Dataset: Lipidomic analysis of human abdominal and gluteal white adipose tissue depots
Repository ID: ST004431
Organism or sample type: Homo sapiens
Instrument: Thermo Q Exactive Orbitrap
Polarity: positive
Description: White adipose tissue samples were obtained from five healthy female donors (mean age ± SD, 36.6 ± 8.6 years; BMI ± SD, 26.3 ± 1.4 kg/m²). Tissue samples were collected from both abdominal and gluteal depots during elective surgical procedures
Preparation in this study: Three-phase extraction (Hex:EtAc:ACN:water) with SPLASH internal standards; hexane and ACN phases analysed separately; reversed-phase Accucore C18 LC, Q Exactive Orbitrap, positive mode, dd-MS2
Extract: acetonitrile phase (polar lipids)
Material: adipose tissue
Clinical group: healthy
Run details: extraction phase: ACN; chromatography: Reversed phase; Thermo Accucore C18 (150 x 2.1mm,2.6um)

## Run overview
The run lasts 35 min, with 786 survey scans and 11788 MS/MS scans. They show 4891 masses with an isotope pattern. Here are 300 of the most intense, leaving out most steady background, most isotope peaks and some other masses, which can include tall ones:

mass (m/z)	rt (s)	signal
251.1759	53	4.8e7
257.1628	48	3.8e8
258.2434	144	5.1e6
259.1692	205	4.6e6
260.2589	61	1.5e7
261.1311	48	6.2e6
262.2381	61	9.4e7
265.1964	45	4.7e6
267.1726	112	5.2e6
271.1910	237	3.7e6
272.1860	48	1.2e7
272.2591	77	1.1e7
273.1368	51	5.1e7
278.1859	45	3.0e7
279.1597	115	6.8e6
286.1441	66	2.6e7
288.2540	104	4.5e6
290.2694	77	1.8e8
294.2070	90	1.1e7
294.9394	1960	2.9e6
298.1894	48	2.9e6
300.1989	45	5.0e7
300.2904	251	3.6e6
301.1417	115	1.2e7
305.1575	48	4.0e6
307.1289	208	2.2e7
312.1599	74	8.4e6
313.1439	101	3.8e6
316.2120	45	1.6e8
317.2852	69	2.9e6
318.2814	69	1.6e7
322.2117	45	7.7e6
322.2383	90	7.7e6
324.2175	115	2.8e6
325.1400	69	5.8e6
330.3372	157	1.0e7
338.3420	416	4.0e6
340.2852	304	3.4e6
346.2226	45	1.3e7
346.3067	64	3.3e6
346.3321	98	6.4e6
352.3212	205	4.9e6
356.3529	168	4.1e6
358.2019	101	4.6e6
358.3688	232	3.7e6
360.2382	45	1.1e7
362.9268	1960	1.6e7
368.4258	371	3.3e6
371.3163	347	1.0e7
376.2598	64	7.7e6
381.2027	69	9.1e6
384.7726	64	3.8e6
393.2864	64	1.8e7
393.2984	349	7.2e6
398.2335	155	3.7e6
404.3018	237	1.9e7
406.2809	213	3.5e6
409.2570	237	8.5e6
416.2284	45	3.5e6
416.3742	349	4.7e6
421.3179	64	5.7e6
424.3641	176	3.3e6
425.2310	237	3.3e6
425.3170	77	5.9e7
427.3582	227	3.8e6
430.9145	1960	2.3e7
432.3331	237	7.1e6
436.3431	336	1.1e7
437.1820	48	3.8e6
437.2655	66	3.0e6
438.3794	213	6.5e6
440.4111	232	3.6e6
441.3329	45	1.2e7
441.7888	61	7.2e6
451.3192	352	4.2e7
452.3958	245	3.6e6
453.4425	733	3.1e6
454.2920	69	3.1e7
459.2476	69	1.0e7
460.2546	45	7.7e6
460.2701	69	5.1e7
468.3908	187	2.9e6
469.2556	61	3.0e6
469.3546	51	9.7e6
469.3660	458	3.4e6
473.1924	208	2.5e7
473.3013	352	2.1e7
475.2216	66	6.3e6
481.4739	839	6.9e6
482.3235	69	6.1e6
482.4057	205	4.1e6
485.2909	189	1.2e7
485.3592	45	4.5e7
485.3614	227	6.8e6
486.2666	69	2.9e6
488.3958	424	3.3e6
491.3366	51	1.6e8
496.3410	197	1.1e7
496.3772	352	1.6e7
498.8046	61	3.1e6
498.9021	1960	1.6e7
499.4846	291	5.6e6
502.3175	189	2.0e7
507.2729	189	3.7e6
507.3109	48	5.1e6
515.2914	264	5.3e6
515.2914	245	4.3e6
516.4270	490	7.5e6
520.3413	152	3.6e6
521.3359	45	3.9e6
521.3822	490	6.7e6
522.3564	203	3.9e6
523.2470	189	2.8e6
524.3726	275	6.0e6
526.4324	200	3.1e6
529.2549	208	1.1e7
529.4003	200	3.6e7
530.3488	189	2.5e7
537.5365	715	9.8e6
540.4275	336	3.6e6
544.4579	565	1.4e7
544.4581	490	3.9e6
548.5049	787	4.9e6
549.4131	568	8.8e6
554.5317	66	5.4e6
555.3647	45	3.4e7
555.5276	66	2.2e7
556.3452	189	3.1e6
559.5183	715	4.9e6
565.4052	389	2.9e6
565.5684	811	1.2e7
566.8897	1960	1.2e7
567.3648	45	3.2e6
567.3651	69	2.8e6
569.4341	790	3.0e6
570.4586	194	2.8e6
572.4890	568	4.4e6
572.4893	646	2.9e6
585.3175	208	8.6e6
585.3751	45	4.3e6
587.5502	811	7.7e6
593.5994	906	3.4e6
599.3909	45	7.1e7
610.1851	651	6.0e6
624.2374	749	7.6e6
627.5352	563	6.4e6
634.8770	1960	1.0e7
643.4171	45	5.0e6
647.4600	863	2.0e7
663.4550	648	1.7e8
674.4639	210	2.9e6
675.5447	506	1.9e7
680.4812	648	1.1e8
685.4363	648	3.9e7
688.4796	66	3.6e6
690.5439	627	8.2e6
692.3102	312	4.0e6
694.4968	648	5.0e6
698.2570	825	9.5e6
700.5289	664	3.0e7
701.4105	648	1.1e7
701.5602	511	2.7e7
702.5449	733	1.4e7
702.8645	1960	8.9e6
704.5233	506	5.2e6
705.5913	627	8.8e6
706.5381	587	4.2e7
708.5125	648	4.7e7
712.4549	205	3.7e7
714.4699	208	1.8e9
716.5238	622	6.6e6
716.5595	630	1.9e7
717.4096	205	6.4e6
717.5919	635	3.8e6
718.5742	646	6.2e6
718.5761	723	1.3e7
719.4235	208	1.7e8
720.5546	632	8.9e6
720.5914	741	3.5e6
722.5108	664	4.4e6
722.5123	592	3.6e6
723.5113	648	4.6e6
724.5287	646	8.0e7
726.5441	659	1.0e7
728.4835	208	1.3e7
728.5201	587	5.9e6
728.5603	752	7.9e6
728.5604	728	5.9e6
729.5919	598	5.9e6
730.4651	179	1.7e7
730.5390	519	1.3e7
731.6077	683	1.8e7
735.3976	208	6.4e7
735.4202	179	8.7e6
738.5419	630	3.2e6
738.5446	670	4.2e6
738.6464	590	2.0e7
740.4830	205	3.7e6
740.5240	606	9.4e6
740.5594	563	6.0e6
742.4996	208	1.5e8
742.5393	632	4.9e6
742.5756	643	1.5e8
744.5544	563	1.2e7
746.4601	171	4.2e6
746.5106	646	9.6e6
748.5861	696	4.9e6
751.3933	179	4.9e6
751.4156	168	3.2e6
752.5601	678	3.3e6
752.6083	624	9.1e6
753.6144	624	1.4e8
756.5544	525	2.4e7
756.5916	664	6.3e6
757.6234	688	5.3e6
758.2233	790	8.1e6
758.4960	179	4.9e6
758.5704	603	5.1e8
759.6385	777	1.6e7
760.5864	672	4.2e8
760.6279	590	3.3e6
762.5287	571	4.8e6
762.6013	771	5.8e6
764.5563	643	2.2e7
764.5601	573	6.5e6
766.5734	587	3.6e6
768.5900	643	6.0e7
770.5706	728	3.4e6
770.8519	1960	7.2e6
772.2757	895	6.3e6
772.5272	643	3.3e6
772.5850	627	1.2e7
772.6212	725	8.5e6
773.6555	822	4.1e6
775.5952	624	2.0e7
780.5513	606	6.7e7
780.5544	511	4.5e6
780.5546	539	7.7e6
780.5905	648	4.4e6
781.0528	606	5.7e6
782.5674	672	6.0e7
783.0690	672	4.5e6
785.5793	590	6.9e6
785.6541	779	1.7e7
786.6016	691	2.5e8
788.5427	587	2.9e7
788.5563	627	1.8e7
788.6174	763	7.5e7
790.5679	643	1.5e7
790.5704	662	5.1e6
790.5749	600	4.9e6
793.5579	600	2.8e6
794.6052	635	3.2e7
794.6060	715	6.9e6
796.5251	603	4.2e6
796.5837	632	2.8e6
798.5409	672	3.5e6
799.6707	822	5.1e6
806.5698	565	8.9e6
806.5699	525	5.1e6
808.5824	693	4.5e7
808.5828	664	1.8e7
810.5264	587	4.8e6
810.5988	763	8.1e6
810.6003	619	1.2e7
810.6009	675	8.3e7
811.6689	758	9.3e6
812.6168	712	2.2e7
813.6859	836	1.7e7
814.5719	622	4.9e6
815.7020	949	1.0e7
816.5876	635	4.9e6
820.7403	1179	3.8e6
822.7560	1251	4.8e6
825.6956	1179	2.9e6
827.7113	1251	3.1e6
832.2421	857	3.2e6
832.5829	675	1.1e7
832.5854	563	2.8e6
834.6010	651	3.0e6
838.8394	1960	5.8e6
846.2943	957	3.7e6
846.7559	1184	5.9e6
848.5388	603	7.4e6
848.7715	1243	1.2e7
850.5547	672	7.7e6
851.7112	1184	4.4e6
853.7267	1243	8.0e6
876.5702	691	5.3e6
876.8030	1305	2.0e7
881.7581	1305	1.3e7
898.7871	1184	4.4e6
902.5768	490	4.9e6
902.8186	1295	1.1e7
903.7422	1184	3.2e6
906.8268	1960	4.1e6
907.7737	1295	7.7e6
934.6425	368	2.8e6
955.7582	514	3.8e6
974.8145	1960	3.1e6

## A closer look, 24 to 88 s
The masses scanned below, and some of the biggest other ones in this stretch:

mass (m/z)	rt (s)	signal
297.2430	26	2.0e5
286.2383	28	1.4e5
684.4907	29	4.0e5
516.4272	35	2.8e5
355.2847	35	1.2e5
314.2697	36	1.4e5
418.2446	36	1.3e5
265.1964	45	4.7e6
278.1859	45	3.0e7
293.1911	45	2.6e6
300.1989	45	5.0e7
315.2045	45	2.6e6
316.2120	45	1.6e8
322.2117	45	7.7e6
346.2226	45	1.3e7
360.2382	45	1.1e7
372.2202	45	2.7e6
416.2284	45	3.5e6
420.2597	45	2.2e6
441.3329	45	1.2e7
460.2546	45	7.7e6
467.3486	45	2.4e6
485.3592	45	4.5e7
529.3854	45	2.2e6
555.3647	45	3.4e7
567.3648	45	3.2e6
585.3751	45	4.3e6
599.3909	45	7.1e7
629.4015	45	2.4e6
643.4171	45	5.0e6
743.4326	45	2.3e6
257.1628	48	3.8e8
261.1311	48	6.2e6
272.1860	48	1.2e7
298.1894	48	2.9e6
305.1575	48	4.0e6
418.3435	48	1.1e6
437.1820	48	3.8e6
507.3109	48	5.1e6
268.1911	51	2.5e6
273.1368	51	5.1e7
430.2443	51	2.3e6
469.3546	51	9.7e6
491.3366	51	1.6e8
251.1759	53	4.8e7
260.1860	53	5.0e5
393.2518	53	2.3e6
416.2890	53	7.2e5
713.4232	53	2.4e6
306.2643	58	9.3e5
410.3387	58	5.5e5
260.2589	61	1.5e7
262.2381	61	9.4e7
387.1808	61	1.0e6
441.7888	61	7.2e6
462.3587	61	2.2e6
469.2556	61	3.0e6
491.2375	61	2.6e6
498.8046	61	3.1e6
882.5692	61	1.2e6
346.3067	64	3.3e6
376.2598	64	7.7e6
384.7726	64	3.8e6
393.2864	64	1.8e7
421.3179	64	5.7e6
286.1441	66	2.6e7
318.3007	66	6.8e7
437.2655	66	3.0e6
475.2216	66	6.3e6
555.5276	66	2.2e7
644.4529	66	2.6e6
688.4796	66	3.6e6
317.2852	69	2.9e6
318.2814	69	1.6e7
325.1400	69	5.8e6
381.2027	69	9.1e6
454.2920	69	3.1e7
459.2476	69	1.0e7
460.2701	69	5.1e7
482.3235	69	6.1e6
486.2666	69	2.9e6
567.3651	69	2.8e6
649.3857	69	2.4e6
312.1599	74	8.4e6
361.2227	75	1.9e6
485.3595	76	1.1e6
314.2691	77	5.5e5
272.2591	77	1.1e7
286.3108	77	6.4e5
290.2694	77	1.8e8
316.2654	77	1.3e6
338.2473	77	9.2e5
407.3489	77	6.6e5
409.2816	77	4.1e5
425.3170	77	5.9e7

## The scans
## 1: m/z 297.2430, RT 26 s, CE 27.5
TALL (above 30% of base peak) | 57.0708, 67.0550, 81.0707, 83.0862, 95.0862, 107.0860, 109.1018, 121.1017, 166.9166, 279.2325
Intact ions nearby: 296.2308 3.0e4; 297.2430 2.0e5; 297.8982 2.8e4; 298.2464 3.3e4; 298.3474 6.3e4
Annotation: The ion is C18H33O3+. Confidence 1.00.
Assigned peaks: m/z 57.0708 C4H9+; m/z 67.0550 C5H7+; m/z 81.0707 C6H9+; m/z 83.0862 C6H11+; m/z 95.0862 C7H11+; m/z 107.0860 C8H11+ (C10H22O3 lost); m/z 109.1018 C8H13+ (C10H20O3 lost); m/z 121.1017 C9H13+ (C9H20O3 lost); m/z 279.2325 C18H31O2+ (H2O lost)

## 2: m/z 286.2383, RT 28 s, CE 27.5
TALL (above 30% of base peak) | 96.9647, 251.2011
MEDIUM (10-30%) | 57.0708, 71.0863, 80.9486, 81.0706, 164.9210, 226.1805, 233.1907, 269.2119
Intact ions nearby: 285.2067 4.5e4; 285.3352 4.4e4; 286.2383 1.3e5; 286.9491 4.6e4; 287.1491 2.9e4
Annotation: The ion is C16H32NO3+. Confidence 0.99.
Assigned peaks: m/z 57.0708 C4H9+; m/z 71.0863 C5H11+; m/z 81.0706 C6H9+; m/z 226.1805 C13H24NO2+ (C3H8O lost); m/z 233.1907 C16H25O+ (2 H2O + NH3 lost); m/z 251.2011 C16H27O2+ (H2O + NH3 lost); m/z 269.2119 C16H29O3+ (NH3 lost)

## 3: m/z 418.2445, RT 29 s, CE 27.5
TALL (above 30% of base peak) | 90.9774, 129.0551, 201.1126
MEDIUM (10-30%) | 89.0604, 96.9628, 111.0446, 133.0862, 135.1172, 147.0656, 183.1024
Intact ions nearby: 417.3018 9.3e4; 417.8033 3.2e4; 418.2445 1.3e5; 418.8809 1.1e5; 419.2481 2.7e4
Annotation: The ion is C20H36NO8+. Confidence 0.99.
Assigned peaks: m/z 89.0604 C4H9O2+; m/z 111.0446 C6H7O2+; m/z 129.0551 C6H9O3+; m/z 133.0862 C6H13O3+; m/z 135.1172 C10H15+; m/z 147.0656 C6H11O4+; m/z 183.1024 C10H15O3+; m/z 201.1126 C10H17O4+

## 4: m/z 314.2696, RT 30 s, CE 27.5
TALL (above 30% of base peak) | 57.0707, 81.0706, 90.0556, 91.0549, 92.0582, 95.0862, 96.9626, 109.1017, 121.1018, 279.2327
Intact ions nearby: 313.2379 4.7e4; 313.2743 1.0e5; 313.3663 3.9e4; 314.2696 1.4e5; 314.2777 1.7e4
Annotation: The ion is C18H36NO3+. Confidence 1.00.
Assigned peaks: m/z 57.0707 C4H9+; m/z 81.0706 C6H9+; m/z 91.0549 C7H7+; m/z 95.0862 C7H11+; m/z 109.1017 C8H13+; m/z 121.1018 C9H13+; m/z 279.2327 C18H31O2+ (H2O + NH3 lost)

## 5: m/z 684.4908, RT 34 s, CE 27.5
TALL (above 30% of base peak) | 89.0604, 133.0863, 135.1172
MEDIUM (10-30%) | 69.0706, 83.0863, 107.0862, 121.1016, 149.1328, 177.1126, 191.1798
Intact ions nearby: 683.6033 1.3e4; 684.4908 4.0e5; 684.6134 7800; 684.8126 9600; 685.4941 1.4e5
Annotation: Tentative composition C34H70NO12+. Confidence 0.70.
Assigned peaks: m/z 69.0706 C5H9+; m/z 83.0863 C6H11+; m/z 89.0604 C4H9O2+; m/z 107.0862 C8H11+; m/z 121.1016 C9H13+; m/z 133.0863 C6H13O3+; m/z 135.1172 C10H15+; m/z 149.1328 C11H17+; m/z 177.1126 C8H17O4+; m/z 191.1798 C14H23+
Candidates for C34H66O12 [M+NH4]+, with the chance of each: CC(C)CC(C)(C#CC(C)(CC(C)C)OCCOCCOCCOCCOCCO)OCCOCCOCCOCCOCCO, p=0.35; something else, p=0.65

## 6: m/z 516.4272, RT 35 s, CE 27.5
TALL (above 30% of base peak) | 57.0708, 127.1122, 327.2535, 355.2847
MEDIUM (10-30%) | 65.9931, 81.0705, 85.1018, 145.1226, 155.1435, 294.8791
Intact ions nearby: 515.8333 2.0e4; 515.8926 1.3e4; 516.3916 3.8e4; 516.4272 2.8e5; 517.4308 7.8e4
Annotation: C29H58NO6+; most likely C29H54O6 as [M+NH4]+. No structure assigned. Confidence 0.97. Likely class: Glycerolipids.
Assigned peaks: m/z 57.0708 C4H9+; m/z 81.0705 C6H9+; m/z 85.1018 C6H13+; m/z 127.1122 C8H15O+; m/z 145.1226 C8H17O2+; m/z 155.1435 C10H19O+; m/z 327.2535 C19H35O4+ (C10H23NO2 lost); m/z 355.2847 C21H39O4+ (C8H19NO2 lost)

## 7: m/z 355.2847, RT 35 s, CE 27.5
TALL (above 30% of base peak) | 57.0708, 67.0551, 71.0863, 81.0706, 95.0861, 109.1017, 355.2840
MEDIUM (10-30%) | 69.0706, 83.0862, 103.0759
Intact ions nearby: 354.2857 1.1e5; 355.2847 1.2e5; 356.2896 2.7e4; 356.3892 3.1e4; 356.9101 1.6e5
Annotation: The ion is C21H39O4+. May be an in-source fragment. Confidence 1.00.
Assigned peaks: m/z 57.0708 C4H9+; m/z 67.0551 C5H7+; m/z 69.0706 C5H9+; m/z 71.0863 C5H11+; m/z 81.0706 C6H9+; m/z 83.0862 C6H11+; m/z 95.0861 C7H11+; m/z 103.0759 C5H11O2+; m/z 109.1017 C8H13+; m/z 355.2840 precursor

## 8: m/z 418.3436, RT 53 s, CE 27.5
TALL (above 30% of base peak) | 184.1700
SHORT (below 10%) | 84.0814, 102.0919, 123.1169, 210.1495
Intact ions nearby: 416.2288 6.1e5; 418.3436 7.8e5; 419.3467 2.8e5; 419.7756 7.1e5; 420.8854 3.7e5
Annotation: Tentative composition C25H44N3O2+. Confidence 0.64.
Assigned peaks: m/z 102.0919 C5H12NO+; m/z 184.1700 C11H22NO+

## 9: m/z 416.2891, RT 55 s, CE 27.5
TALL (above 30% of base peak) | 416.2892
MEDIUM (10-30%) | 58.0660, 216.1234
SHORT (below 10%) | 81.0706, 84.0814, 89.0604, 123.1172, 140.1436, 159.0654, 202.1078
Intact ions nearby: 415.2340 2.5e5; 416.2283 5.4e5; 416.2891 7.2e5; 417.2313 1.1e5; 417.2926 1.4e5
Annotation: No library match. No formula scored well. Small ions: 140.1436 C9H18N+, 123.1172 C9H15+, 89.0604 C4H9O2+, 84.0814 C5H10N+, 81.0706 C6H9+.

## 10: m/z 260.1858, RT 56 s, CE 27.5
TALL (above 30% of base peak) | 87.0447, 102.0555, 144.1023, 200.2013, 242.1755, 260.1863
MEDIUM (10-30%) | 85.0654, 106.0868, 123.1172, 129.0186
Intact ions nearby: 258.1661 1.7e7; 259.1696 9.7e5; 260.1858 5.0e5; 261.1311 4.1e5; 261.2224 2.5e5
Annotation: Tentative composition C13H26NO4+. Confidence 0.69.
Assigned peaks: m/z 85.0654 C5H9O+ (C8H17NO3 lost); m/z 87.0447 C4H7O2+ (C9H19NO2 lost); m/z 102.0555 C4H8NO2+ (C9H18O2 lost); m/z 106.0868 C4H12NO2+ (C9H14O2 lost); m/z 123.1172 C9H15+ (C4H11NO4 lost); m/z 129.0186 C5H5O4+; m/z 144.1023 C7H14NO2+ (C6H12O2 lost); m/z 242.1755 C13H24NO3+ (H2O lost); m/z 260.1863 precursor

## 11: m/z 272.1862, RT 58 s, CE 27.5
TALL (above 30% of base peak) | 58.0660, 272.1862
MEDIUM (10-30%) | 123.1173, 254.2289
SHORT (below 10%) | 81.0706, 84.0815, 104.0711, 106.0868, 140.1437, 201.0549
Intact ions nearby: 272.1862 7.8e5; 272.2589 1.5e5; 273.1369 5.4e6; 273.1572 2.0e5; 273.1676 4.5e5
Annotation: C14H26NO4+; most likely C14H25NO4 as [M+H]+. No structure assigned. Confidence 0.92. Likely class: Fatty Acyls.
Assigned peaks: m/z 58.0660 C3H8N+; m/z 81.0706 C6H9+ (C8H17NO4 lost); m/z 84.0815 C5H10N+ (C9H16O4 lost); m/z 104.0711 C4H10NO2+ (C10H16O2 lost); m/z 106.0868 C4H12NO2+ (C10H14O2 lost); m/z 123.1173 C9H15+ (C5H11NO4 lost); m/z 140.1437 C9H18N+ (C5H8O4 lost); m/z 272.1862 precursor
Candidates for C14H25NO4 [M+H]+, with the chance of each: COC(=O)CCC(=O)OC1CC(C)(C)NC(C)(C)C1, p=0.25; CC1(C)CC(OC(=O)CCCC(=O)O)CC(C)(C)N1, p=0.23; CC(CC(=O)OC1CC(C)(C)NC(C)(C)C1)C(=O)O, p=0.04; something else, p=0.48

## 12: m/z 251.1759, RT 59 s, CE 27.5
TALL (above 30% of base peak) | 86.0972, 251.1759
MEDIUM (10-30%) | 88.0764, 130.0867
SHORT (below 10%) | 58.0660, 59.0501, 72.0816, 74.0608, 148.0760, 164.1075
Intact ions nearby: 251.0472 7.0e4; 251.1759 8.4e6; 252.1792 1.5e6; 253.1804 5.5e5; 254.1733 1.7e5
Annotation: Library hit: Lidocaine-N-Oxide; C14H22N2O2; [M+H]+; CC[N+]([O-])(CC)CC(=O)Nc1c(C)cccc1C.
Assigned peaks: m/z 58.0660 C3H8N+ (C11H15NO2 lost); m/z 72.0816 C4H10N+ (C10H13NO2 lost); m/z 74.0608 C3H8NO+ (C11H15NO lost); m/z 86.0972 C5H12N+ (C9H11NO2 lost); m/z 88.0764 C4H10NO+ (*[N+]([O-])(CC)CC); m/z 130.0867 C6H12NO2+ (*C(=O)C[N+]([O-])(CC)CC); m/z 148.0760 C9H10NO+ (*C(=O)Nc1c(C)cccc1C); m/z 164.1075 C10H14NO+ (*CC(=O)Nc1c(C)cccc1C); m/z 251.1759 precursor

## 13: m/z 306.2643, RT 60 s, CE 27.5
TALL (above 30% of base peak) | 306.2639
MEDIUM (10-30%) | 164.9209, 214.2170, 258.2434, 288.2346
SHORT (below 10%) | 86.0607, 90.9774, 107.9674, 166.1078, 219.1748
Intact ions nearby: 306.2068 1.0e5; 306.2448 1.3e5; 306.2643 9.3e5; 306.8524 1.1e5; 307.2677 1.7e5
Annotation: The ion is C16H36NO4+. Another ion of the same compound would help confirm this. Confidence 0.94.
Assigned peaks: m/z 86.0607 C4H8NO+; m/z 166.1078 C6H16NO4+ (C10H20 lost); m/z 214.2170 C13H28NO+ (C3H8O3 lost); m/z 258.2434 C15H32NO2+ (CH4O2 lost); m/z 306.2639 precursor

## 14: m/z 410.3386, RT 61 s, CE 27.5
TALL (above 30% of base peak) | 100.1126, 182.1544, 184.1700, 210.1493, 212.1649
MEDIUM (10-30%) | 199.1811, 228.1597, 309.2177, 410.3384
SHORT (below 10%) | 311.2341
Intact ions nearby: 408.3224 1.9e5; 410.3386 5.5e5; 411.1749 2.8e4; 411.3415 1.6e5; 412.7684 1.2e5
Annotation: Tentative composition C23H44N3O3+. Confidence 0.57.
Assigned peaks: m/z 100.1126 C6H14N+; m/z 182.1544 C11H20NO+; m/z 184.1700 C11H22NO+; m/z 199.1811 C11H23N2O+; m/z 210.1493 C12H20NO2+; m/z 212.1649 C12H22NO2+ (C11H22N2O lost); m/z 228.1597 C12H22NO3+ (C11H22N2 lost); m/z 309.2177 C17H29N2O3+ (C6H15N lost); m/z 311.2341 C17H31N2O3+ (C6H13N lost); m/z 410.3384 precursor

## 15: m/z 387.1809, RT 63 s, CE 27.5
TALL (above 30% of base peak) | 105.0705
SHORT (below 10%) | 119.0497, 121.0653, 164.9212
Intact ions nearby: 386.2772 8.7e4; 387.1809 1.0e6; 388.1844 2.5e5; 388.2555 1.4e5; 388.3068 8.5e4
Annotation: The ion is C22H27O6+. Confidence 0.99.
Assigned peaks: m/z 105.0705 C8H9+

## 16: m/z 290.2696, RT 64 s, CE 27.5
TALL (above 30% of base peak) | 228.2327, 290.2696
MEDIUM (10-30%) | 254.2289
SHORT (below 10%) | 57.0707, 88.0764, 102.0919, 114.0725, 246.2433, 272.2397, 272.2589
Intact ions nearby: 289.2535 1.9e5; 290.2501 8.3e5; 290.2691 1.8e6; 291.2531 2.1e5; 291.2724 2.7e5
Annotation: The ion is C16H36NO3+. Confidence 0.95.
Assigned peaks: m/z 88.0764 C4H10NO+; m/z 102.0919 C5H12NO+ (C11H24O2 lost); m/z 228.2327 C14H30NO+ (C2H6O2 lost); m/z 246.2433 C14H32NO2+ (C2H4O lost); m/z 272.2589 C16H34NO2+ (H2O lost); m/z 290.2696 precursor
Candidates for C16H35NO3 [M+H]+, with the chance of each: 2-[decyl-[2-(2-hydroxyethoxy)ethyl]amino]ethanol, CCCCCCCCCCN(CCO)CCOCCO, p=0.18; something else, p=0.82

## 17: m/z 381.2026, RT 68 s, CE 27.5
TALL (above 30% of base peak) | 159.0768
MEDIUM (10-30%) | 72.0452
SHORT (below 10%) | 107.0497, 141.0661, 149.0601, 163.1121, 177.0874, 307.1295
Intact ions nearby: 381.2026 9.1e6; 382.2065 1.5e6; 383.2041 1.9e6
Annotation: C19H29N2O6+; most likely C19H28N2O6 as [M+H]+. No structure assigned. Confidence 0.77.
Assigned peaks: m/z 72.0452 C3H6NO+; m/z 141.0661 C6H9N2O2+; m/z 149.0601 C9H9O2+; m/z 159.0768 C6H11N2O3+

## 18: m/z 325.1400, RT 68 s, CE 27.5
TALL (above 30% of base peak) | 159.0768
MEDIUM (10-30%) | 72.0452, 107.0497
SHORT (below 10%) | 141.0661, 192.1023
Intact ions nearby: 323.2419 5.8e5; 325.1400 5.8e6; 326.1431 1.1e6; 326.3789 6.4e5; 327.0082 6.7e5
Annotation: Tentative composition C15H21N2O6+. Confidence 0.85.
Assigned peaks: m/z 72.0452 C3H6NO+; m/z 107.0497 C7H7O+; m/z 141.0661 C6H9N2O2+ (C9H12O4 lost); m/z 159.0768 C6H11N2O3+ (C9H10O3 lost)

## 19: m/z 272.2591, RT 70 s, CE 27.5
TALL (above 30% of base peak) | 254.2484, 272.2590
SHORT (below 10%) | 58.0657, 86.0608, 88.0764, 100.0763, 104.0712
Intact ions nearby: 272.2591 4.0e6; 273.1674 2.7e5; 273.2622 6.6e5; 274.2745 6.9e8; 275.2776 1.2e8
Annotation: C16H34NO2+; most likely C16H33NO2 as [M+H]+. No structure assigned. Confidence 0.80.
Assigned peaks: m/z 100.0763 C5H10NO+ (C11H24O lost); m/z 254.2484 C16H32NO+ (H2O lost); m/z 272.2590 precursor
Candidates for C16H33NO2 [M+H]+, with the chance of each: CCCCCCCCCCCCN1CCOC(O)C1 (in silico), p=0.11; something else, p=0.89

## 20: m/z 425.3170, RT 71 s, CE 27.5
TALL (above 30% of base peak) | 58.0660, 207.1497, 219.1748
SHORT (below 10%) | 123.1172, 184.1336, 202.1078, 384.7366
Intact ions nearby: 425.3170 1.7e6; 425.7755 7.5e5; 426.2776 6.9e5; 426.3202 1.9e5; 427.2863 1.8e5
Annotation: The ion is C27H41N2O2+. Confidence 0.99.
Assigned peaks: m/z 58.0660 C3H8N+; m/z 207.1497 C12H19N2O+; m/z 219.1748 C15H23O+
Candidates for C27H40N2O2 [M+H]+, with the chance of each: CCN(CC(=O)Nc1c(C)cccc1C)Cc1cc(C(C)(C)C)c(O)c(C(C)(C)C)c1 (in silico), p=0.12; something else, p=0.88

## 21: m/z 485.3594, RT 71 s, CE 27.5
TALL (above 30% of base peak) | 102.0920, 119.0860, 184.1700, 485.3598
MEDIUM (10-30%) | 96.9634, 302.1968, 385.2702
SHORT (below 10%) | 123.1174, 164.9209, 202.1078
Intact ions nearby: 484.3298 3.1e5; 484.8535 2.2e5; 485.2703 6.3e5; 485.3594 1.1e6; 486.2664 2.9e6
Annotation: C26H49N2O6+; most likely C26H48N2O6 as [M+H]+. No structure assigned. Confidence 0.95.
Assigned peaks: m/z 102.0920 C5H12NO+; m/z 119.0860 C9H11+; m/z 123.1174 C9H15+; m/z 184.1700 C11H22NO+; m/z 202.1078 C9H16NO4+; m/z 302.1968 C15H28NO5+ (C11H21NO lost); m/z 385.2702 C20H37N2O5+ (C6H12O lost); m/z 485.3598 precursor
Candidates for C26H48N2O6 [M+H]+, with the chance of each: CC1(C)CC(OC(=O)CCC(=O)OC2CC(C)(C)N(CCO)C(C)(C)C2)CC(C)(C)N1CCO, p=0.17; CCON1C(C)(C)CC(OC(=O)CCC(=O)OC2CC(C)(C)N(OCC)C(C)(C)C2)CC1(C)C, p=0.05; CC(O)N1C(C)(C)CC(OC(=O)CCC(=O)OC2CC(C)(C)N(C(C)O)C(C)(C)C2)CC1(C)C, p=0.04; CC1(C)CC(O)CC(C)(C)N1CCOC(=O)CCC(=O)OCCN1C(C)(C)CC(O)CC1(C)C (in silico), p=0.04; something else, p=0.70

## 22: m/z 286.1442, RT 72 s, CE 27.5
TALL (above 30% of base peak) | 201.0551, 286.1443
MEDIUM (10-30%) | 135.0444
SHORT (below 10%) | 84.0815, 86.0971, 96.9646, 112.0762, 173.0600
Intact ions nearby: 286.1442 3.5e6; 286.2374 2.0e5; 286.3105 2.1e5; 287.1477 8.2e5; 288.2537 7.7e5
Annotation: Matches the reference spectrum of Piperine. Formula C17H19NO3, ion [M+H]+, structure O=C(C=CC=Cc1ccc2c(c1)OCO2)N1CCCCC1. Class: Alkaloids and derivatives.
Assigned peaks: m/z 84.0815 C5H10N+ tetrahydropyridinium (piperidine type); m/z 86.0971 C5H12N+ (*N1CCCCC1); m/z 112.0762 C6H10NO+ (*C(=O)N1CCCCC1); m/z 135.0444 C8H7O2+ (C9H13NO lost); m/z 173.0600 C11H9O2+ (*C=CC=Cc1ccc2c(c1)OCO2); m/z 201.0551 C12H9O3+ (*C(=O)C=CC=Cc1ccc2c(c1)OCO2); m/z 286.1443 precursor

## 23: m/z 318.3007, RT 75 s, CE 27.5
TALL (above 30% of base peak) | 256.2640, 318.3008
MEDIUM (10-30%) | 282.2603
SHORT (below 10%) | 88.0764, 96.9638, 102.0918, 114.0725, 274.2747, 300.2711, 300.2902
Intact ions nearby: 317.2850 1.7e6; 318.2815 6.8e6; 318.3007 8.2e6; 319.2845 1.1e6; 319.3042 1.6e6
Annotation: The ion is C18H40NO3+. Confidence 0.99.
Assigned peaks: m/z 88.0764 C4H10NO+; m/z 102.0918 C5H12NO+; m/z 256.2640 C16H34NO+ (C2H6O2 lost); m/z 274.2747 C16H36NO2+ (C2H4O lost); m/z 300.2902 C18H38NO2+ (H2O lost); m/z 318.3008 precursor

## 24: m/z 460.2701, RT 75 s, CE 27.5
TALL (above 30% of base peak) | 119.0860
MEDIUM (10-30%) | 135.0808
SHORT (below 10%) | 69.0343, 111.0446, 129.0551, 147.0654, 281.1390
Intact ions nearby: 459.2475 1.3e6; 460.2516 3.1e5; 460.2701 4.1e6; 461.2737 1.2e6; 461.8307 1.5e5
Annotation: Level 4: C26H38NO6+.
Assigned peaks: m/z 119.0860 C9H11+; m/z 135.0808 C9H11O+

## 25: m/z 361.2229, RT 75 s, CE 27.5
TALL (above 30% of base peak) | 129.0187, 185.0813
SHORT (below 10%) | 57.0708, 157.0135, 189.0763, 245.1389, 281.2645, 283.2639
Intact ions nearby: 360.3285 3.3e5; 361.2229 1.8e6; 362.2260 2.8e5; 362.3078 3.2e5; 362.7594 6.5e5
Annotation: Tributyl citrate, C18H32O7, [M+H]+, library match (level 2). SMILES C(C(=O)OCCCC)C(O)(CC(=O)OCCCC)C(=O)OCCCC.
Assigned peaks: m/z 57.0708 C4H9+ (*CCCC); m/z 129.0187 C5H5O4+; m/z 157.0135 C6H5O5+; m/z 185.0813 C9H13O4+ (C9H20O3 lost)

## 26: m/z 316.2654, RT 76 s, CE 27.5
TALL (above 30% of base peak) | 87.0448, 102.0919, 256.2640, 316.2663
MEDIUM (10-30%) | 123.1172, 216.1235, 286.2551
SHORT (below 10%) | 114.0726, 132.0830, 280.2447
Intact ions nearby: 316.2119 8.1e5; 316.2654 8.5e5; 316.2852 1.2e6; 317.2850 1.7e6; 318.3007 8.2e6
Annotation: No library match. No formula scored well. Losses from the precursor: CH2O to 286.2551. Small ions: 123.1172 C9H15+, 102.0919 C5H12NO+, 87.0448 C4H7O2+. The spectrum may be mixed.

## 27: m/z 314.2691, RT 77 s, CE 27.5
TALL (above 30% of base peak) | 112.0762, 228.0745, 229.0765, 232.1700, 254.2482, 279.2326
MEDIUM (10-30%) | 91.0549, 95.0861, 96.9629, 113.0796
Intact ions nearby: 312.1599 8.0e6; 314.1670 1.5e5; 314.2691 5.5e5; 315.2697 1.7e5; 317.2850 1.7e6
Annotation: Tentative composition C18H36NO3+. A better scan would help confirm this. Confidence 0.84.
Assigned peaks: m/z 91.0549 C7H7+; m/z 95.0861 C7H11+; m/z 112.0762 C6H10NO+; m/z 254.2482 C16H32NO+ (C2H4O2 lost); m/z 279.2326 C18H31O2+ (H2O + NH3 lost)

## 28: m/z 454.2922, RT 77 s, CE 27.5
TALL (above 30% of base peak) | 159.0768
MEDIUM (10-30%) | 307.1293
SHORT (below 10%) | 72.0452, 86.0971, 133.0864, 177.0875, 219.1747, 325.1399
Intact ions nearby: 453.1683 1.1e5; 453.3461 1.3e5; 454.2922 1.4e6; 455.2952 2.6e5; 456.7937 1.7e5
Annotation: C23H40N3O6+; most likely C23H36N2O6 as [M+NH4]+. No structure assigned. Confidence 0.96. Likely class: Carboxylic acids and derivatives.
Assigned peaks: m/z 72.0452 C3H6NO+; m/z 159.0768 C6H11N2O3+; m/z 325.1399 C15H21N2O6+ (C8H19N lost)
Candidates for C23H36N2O6 [M+NH4]+, with the chance of each: CC(C)(C)c1cc(CCC(=O)OCCNC(=O)C(=O)NCCO)cc(C(C)(C)C)c1O (in silico), p=0.23; something else, p=0.77

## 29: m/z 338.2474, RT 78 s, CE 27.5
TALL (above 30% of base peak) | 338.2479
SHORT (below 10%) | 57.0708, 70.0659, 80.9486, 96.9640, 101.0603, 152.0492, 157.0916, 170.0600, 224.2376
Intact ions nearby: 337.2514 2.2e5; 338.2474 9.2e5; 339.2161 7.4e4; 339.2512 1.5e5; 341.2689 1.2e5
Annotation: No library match. No formula scored well. Small ions: 101.0603 C5H9O2+, 70.0659 C4H8N+. Possible markers: 70.0659 (proline immonium).

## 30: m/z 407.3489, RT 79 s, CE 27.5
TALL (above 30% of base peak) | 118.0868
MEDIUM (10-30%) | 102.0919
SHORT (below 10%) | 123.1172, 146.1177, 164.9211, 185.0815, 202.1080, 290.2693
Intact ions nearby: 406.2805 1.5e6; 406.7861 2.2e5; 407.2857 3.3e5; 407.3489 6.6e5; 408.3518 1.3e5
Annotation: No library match. Candidate ion formulas, none certain: C21H47N2O5+ 0.52. If C21H47N2O5+: fragment formulas: 118.0868 C5H12NO2+, 102.0919 C5H12NO+.

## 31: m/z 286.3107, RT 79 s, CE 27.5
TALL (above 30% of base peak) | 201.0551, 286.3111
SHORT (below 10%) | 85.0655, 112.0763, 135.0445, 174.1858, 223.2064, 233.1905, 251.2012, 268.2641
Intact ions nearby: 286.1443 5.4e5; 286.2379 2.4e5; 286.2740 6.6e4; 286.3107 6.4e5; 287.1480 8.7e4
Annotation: Tentative composition C18H40NO+. The call may need more than this one scan. The spectrum may be mixed.

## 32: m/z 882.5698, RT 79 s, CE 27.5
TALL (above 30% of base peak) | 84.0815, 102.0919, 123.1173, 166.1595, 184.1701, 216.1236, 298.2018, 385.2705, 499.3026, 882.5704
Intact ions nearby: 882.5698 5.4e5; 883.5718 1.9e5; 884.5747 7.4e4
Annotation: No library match. No formula scored well. Small ions: 166.1595 C11H20N+, 123.1173 C9H15+, 102.0919 C5H12NO+, 84.0815 C5H10N+. Possible markers: 84.0815 (lysine or pipecolate immonium).

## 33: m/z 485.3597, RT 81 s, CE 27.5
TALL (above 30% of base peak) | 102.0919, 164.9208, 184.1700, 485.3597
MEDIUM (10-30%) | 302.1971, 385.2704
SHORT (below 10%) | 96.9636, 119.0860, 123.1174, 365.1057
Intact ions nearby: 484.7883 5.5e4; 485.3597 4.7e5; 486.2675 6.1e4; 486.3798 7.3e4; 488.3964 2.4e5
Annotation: C26H49N2O6+; most likely C26H48N2O6 as [M+H]+. No structure assigned. Confidence 0.96.
Assigned peaks: m/z 102.0919 C5H12NO+; m/z 119.0860 C9H11+; m/z 123.1174 C9H15+; m/z 184.1700 C11H22NO+; m/z 302.1971 C15H28NO5+ (C11H21NO lost); m/z 385.2704 C20H37N2O5+ (C6H12O lost); m/z 485.3597 precursor
Candidates for C26H48N2O6 [M+H]+, with the chance of each: CC1(C)CC(OC(=O)CCC(=O)OC2CC(C)(C)N(CCO)C(C)(C)C2)CC(C)(C)N1CCO, p=0.49; CCON1C(C)(C)CC(OC(=O)CCC(=O)OC2CC(C)(C)N(OCC)C(C)(C)C2)CC1(C)C, p=0.05; something else, p=0.46

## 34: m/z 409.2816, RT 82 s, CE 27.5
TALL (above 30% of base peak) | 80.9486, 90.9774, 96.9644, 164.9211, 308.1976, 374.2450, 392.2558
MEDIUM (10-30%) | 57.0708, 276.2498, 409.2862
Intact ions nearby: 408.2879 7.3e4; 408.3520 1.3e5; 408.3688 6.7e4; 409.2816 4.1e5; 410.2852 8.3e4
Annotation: Tentative composition C21H37N4O4+. Another ion of the same compound would help confirm this. Much of the strong signal is not assigned to this ion.

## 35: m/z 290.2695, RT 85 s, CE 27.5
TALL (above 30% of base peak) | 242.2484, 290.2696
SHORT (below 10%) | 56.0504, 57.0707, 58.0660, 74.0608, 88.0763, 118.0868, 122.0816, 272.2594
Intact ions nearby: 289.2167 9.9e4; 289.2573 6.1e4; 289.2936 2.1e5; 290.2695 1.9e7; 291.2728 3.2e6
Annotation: C16H36NO3+; most likely C16H35NO3 as [M+H]+. No structure assigned. Confidence 0.90. Likely class: Organonitrogen compounds.
Assigned peaks: m/z 56.0504 C3H6N+; m/z 57.0707 C4H9+; m/z 58.0660 C3H8N+; m/z 74.0608 C3H8NO+; m/z 88.0763 C4H10NO+; m/z 118.0868 C5H12NO2+ (C11H24O lost); m/z 122.0816 C4H12NO3+ (C12H24 lost); m/z 242.2484 C15H32NO+ (CH4O2 lost); m/z 272.2594 C16H34NO2+ (H2O lost); m/z 290.2696 precursor
Candidates for C16H35NO3 [M+H]+, with the chance of each: N,N-bis(2-hydroxyethyl)dodecan-1-amine oxide, CCCCCCCCCCCC[N+]([O-])(CCO)CCO, p=0.49; something else, p=0.51

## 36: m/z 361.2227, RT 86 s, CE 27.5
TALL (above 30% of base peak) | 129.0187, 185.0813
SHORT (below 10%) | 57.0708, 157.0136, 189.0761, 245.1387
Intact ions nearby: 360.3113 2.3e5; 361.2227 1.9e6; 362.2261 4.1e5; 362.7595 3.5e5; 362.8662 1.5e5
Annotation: Neutral formula C18H32O7 ([M+H]+); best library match Tributyl citrate, SMILES CCCCOC(=O)CC(O)(CC(=O)OCCCC)C(=O)OCCCC.
Assigned peaks: m/z 57.0708 C4H9+ (*CCCC); m/z 129.0187 C5H5O4+; m/z 157.0136 C6H5O5+; m/z 185.0813 C9H13O4+ (C9H20O3 lost)

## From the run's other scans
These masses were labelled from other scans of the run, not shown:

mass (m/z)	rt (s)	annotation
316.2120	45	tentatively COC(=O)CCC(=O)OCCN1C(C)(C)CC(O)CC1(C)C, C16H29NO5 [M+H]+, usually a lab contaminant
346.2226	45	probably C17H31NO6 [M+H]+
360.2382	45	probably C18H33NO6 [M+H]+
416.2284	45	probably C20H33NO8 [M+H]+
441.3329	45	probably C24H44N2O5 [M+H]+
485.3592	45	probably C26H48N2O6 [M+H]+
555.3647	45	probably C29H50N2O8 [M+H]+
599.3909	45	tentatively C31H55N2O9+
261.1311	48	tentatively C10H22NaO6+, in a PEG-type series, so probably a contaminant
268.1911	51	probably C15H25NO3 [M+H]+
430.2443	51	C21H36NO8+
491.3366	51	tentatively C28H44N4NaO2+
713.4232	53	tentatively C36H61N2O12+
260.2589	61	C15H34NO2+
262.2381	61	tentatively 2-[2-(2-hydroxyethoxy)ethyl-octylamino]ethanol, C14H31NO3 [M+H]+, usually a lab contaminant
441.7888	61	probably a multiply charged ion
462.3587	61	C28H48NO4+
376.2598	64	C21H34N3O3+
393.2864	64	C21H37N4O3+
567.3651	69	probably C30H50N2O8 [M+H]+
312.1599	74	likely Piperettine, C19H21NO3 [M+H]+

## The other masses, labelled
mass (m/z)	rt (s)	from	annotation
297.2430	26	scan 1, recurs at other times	C18H33O3+ (perhaps background, or a peak's tail)
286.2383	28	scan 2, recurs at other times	C16H32NO3+ (perhaps background, or a peak's tail)
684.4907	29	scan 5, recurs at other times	tentatively C34H70NO12+ (perhaps background, or a peak's tail)
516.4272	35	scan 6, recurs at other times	probably C29H54O6 [M+NH4]+ (perhaps background, or a peak's tail)
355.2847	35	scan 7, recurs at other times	C21H39O4+ (perhaps background, or a peak's tail)
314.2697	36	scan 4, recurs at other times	C18H36NO3+ (perhaps background, or a peak's tail)
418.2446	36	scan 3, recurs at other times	C20H36NO8+ (perhaps background, or a peak's tail)
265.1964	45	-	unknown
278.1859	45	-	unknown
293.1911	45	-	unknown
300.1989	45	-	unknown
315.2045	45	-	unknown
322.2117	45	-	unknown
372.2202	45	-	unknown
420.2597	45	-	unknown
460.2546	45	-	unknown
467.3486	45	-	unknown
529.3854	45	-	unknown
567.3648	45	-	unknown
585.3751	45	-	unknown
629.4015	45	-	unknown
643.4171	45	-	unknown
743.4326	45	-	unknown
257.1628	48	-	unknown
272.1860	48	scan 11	probably C14H25NO4 [M+H]+
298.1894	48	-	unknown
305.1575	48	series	likely an ethoxylated polymer, one of a series 44.026 Da apart in neutral mass
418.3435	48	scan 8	tentatively C25H44N3O2+
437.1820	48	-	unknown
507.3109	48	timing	probably [M+K]+ of the molecule that gives 491.3366 (tentatively C28H44N4O2)
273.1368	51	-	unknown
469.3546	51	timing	probably [M+H]+ of the molecule that gives 491.3366 (tentatively C28H44N4O2)
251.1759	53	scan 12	putatively Lidocaine-N-Oxide, C14H22N2O2 [M+H]+
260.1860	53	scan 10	tentatively C13H26NO4+
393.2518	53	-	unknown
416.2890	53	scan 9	unknown
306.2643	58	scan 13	probably C16H36NO4+
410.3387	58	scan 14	tentatively C23H44N3O3+
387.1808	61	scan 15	C22H27O6+
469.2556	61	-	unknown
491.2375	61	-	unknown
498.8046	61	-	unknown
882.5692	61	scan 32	unknown
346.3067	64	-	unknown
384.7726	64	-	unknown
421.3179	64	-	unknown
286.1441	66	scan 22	putatively Piperine, C17H19NO3 [M+H]+
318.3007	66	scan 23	C18H40NO3+
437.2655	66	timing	probably [M+H]+ of the molecule that gives 454.2920 (C23H36N2O6)
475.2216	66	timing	probably [M+K]+ of the molecule that gives 454.2920 (C23H36N2O6)
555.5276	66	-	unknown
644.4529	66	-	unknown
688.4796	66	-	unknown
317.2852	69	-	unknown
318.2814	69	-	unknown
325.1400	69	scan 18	tentatively C15H21N2O6+
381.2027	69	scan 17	probably C19H28N2O6 [M+H]+
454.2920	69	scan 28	probably C23H36N2O6 [M+NH4]+
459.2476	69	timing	probably [M+Na]+ of the molecule that gives 454.2920 (C23H36N2O6)
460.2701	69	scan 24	C26H38NO6+
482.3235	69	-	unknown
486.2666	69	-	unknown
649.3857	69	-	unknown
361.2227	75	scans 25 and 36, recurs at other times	putatively Tributyl citrate, C18H32O7 [M+H]+, usually a lab contaminant (perhaps background, or a peak's tail)
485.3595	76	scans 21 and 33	probably C26H48N2O6 [M+H]+
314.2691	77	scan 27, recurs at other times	tentatively C18H36NO3+ (perhaps background, or a peak's tail)
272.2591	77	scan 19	probably C16H33NO2 [M+H]+
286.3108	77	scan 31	tentatively C18H40NO+ (the spectrum may be mixed)
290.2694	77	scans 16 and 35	probably C16H35NO3 [M+H]+
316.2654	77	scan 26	unknown
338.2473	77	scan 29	unknown
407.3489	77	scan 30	unknown
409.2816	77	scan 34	tentatively C21H37N4O4+ (the spectrum may be mixed)
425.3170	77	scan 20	C27H41N2O2+

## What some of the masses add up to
- At 51 s, 3 masses probably come from one molecule, C28H44N4O2: 491.3366 [M+Na]+, 469.3546 [M+H]+ and 507.3109 [M+K]+.
- At 69 s, 4 masses probably come from one molecule, C23H36N2O6: 454.2920 [M+NH4]+, 437.2655 [M+H]+, 459.2476 [M+Na]+ and 475.2216 [M+K]+.